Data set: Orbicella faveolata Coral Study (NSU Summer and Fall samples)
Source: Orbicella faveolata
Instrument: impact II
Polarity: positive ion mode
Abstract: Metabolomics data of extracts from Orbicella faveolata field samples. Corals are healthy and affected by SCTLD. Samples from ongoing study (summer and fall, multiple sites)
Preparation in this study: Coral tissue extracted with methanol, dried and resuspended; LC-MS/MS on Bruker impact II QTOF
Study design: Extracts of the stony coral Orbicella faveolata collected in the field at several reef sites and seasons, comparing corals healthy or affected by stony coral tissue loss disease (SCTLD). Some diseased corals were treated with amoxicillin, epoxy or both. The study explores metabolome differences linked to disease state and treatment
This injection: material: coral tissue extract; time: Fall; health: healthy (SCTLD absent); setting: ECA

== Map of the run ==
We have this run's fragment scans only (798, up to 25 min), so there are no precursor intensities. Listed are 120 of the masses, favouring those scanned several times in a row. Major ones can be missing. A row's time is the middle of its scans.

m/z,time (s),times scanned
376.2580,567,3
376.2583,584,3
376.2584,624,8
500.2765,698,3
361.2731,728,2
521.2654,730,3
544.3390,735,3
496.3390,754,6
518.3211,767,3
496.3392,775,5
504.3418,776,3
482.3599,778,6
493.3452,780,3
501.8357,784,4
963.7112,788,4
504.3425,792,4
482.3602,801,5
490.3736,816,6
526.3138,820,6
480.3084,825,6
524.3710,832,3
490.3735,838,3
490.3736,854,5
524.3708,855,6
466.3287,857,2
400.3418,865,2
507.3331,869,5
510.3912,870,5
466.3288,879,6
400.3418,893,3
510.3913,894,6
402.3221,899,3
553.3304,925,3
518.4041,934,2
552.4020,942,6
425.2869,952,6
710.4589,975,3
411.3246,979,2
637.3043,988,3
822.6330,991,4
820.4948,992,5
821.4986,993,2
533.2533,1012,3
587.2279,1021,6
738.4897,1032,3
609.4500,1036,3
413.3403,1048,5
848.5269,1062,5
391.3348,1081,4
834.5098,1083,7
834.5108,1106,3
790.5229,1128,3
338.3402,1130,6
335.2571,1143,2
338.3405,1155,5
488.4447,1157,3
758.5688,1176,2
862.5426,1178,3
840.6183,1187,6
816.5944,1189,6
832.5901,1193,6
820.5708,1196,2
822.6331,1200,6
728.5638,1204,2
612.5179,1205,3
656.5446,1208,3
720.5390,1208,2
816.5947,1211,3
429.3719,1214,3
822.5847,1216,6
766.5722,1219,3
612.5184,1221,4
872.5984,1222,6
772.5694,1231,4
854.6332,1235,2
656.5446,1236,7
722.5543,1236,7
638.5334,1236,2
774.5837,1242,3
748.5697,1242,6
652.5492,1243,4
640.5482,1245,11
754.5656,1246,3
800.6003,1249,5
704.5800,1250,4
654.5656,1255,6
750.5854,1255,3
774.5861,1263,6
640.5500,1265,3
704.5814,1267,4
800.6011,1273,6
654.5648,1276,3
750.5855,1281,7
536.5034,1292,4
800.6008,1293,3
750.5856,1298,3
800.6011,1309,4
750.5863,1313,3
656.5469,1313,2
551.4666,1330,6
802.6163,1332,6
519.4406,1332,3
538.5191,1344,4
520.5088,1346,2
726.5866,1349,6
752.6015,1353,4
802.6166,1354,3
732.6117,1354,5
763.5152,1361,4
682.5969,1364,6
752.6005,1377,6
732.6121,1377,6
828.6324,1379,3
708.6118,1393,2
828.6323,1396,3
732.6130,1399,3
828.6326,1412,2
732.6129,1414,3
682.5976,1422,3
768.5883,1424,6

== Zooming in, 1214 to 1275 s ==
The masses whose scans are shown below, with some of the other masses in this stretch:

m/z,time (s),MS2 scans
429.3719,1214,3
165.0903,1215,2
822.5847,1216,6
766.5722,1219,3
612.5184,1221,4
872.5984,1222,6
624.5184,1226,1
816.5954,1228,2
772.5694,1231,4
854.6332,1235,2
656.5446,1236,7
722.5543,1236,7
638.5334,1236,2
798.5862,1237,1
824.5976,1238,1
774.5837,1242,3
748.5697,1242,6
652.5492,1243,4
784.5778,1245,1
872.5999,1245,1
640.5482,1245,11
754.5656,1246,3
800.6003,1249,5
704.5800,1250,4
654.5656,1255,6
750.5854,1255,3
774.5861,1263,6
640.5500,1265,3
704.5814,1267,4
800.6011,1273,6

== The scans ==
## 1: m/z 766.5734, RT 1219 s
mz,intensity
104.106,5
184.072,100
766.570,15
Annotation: The ion is C44H81NO7P+. Estimated probability 0.98. Class: Glycerophospholipids. A better scan would help confirm this.
Peak assignments: 104.106 C5H14NO+; 766.570 C44H81NO7P+ (precursor)

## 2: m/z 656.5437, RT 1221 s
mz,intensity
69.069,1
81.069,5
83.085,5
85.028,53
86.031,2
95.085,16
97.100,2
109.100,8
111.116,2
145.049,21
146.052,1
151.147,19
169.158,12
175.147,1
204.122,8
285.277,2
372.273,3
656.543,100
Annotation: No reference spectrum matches. Formula: undetermined. By mass alone: 151.147 C11H19+, 109.100 C8H13+, 95.085 C7H11+, 85.028 C4H5O2+, 83.085 C6H11+, 81.069 C6H9+.

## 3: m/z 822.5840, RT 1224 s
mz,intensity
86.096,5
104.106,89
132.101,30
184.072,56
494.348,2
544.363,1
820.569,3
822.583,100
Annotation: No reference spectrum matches. Formula: undetermined. By mass alone: 104.106 C5H14NO+, 86.096 C5H12N+. Often a marker: 104.106 (choline); isomers are possible.

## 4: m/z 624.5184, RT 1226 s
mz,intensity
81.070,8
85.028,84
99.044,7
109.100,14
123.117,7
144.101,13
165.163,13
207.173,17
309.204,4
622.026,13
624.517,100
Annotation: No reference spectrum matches. Candidate ion formulas, none certain: C37H70NO6+, score 0.74. Assuming C37H70NO6+: assigned product ions: 309.204 C18H29O4+, 207.173 C14H23O+, 165.163 C12H21+, 123.117 C9H15+, 109.100 C8H13+, 99.044 C5H7O2+, 85.028 C4H5O2+, 81.070 C6H9+.

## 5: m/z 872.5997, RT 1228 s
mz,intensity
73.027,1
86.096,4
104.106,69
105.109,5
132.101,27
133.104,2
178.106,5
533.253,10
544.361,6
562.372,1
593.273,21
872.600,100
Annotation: Ion formula probably C54H82NO8+.
Peak assignments: 86.096 C5H12N+; 104.106 C5H14NO+; 132.101 C6H14NO2+; 178.106 C7H16NO4+; 533.253 C32H37O7+; 544.361 C32H50NO6+; 872.600 C54H82NO8+ (precursor)

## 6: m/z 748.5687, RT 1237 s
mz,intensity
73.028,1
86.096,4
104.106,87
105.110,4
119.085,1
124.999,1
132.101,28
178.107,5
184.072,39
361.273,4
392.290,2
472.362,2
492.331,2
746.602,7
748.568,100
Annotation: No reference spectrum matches. Candidate ion formulas, none certain: C42H79NNaO8+, score 0.18. By mass alone: 104.106 C5H14NO+. Often a marker: 104.106 (choline); isomers are possible.

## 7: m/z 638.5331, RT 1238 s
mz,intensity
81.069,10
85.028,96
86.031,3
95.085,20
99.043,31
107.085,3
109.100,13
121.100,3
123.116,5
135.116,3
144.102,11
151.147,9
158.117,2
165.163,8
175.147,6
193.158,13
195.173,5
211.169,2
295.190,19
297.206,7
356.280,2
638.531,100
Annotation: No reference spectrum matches. Candidate ion formulas, none certain: C38H72NO6+, score 0.69. Assuming C38H72NO6+: peaks explained: 297.206 C17H29O4+, 295.190 C17H27O4+, 195.173 C13H23O+, 193.158 C13H21O+, 175.147 C13H19+, 165.163 C12H21+, 151.147 C11H19+, 123.116 C9H15+, 109.100 C8H13+, 99.043 C5H7O2+, 95.085 C7H11+, 85.028 C4H5O2+, 81.069 C6H9+.

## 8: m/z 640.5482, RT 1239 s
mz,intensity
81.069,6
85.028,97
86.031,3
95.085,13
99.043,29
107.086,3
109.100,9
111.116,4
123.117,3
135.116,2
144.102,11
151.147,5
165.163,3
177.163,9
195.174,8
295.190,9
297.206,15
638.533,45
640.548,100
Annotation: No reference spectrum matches. Candidate ion formulas, none certain: C38H74NO6+, score 0.77. Assuming C38H74NO6+: assigned ions: 297.206 C17H29O4+, 295.190 C17H27O4+, 195.174 C13H23O+, 177.163 C13H21+, 151.147 C11H19+, 109.100 C8H13+, 99.043 C5H7O2+, 95.085 C7H11+, 85.028 C4H5O2+, 81.069 C6H9+.

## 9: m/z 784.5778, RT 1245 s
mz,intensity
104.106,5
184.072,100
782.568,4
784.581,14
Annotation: Likely formula C44H82NO8P ([M+H]+, ion C44H83NO8P+). A better scan would help confirm this. Estimated probability 0.74.
Peak assignments: 104.106 C5H14NO+; 784.581 C44H83NO8P+ (precursor)

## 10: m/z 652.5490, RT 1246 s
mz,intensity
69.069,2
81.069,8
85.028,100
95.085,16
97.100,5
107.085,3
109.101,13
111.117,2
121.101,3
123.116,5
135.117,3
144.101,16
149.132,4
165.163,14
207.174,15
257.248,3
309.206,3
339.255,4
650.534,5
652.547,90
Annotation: Ion formula probably C39H74NO6+. A better scan would help confirm this. Estimated probability 0.73.
Peak assignments: 81.069 C6H9+; 85.028 C4H5O2+; 95.085 C7H11+; 97.100 C7H13+; 109.101 C8H13+; 123.116 C9H15+; 144.101 C7H14NO2+; 165.163 C12H21+; 207.174 C14H23O+; 652.547 C39H74NO6+ (precursor)

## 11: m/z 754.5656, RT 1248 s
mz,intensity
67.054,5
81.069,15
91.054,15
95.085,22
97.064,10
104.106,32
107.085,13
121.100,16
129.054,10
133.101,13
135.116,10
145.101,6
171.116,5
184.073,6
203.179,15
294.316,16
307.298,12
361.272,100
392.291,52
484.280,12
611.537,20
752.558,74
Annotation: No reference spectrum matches. Formula: undetermined. By mass alone: 145.101 C11H13+, 135.116 C10H15+, 133.101 C10H13+, 121.100 C9H13+, 107.085 C8H11+, 104.106 C5H14NO+, 95.085 C7H11+, 91.054 C7H7+, 81.069 C6H9+, 67.054 C5H7+. Often a marker: 104.106 (choline), 91.054 (benzyl or tropylium); isomers are possible.

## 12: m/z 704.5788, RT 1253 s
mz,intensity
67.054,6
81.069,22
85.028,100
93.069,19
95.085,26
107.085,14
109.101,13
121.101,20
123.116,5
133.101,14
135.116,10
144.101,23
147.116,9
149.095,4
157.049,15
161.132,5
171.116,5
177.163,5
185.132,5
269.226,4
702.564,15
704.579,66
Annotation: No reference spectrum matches. Candidate ion formulas, none certain: C43H78NO6+, score 0.42. By mass alone: 171.116 C13H15+, 161.132 C12H17+, 147.116 C11H15+, 135.116 C10H15+, 133.101 C10H13+, 123.116 C9H15+, 121.101 C9H13+, 109.101 C8H13+, 107.085 C8H11+, 95.085 C7H11+, 93.069 C7H9+, 85.028 C4H5O2+, 81.069 C6H9+, 67.054 C5H7+.

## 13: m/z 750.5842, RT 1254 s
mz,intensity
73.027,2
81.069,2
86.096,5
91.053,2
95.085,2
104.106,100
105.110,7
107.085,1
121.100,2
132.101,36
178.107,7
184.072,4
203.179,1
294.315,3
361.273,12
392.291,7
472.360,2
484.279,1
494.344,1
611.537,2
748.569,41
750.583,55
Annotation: Likely formula C44H79NO8 ([M+H]+, ion C44H80NO8+). Estimated probability 0.85. Class: Glycerolipids.
Peak assignments: 86.096 C5H12N+; 104.106 C5H14NO+; 132.101 C6H14NO2+; 178.107 C7H16NO4+; 361.273 C23H37O3+; 750.583 C44H80NO8+ (precursor)

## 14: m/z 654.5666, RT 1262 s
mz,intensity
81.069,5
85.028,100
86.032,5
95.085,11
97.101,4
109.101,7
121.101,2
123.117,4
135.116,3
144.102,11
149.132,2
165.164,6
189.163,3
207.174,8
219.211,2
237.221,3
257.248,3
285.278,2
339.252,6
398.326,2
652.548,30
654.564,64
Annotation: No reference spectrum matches. Candidate ion formulas, none certain: C39H76NO6+, score 0.77. Assuming C39H76NO6+: assigned ions: 339.252 C20H35O4+, 207.174 C14H23O+, 165.164 C12H21+, 109.101 C8H13+, 97.101 C7H13+, 95.085 C7H11+, 85.028 C4H5O2+, 81.069 C6H9+.

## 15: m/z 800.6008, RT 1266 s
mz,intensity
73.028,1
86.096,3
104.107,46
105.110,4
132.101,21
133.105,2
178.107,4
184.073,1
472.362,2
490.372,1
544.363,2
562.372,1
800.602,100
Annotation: Ion formula probably C48H82NO8+.
Peak assignments: 86.096 C5H12N+; 104.107 C5H14NO+; 132.101 C6H14NO2+; 178.107 C7H16NO4+; 472.362 C26H50NO6+; 544.363 C32H50NO6+; 800.602 C48H82NO8+ (precursor)

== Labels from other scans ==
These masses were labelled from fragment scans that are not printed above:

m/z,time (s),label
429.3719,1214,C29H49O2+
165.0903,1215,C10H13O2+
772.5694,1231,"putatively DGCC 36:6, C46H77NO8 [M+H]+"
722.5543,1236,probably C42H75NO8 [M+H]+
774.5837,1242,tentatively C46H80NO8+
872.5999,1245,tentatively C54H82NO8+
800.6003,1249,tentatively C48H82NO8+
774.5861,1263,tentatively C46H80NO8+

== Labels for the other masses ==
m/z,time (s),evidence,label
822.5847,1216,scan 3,unlabelled
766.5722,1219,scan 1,probably C44H81NO7P+
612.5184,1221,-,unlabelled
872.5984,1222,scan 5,tentatively C54H82NO8+
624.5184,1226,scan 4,unlabelled
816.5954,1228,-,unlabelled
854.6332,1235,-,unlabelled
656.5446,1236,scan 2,unlabelled
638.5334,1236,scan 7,unlabelled
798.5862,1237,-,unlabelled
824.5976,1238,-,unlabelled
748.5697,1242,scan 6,unlabelled
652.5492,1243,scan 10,tentatively C39H74NO6+
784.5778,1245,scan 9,probably C44H82NO8P [M+H]+
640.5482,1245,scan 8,unlabelled
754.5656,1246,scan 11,unlabelled
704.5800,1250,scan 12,unlabelled
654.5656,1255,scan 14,unlabelled
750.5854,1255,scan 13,probably C44H79NO8 [M+H]+
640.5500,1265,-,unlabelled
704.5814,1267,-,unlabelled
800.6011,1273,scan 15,tentatively C48H82NO8+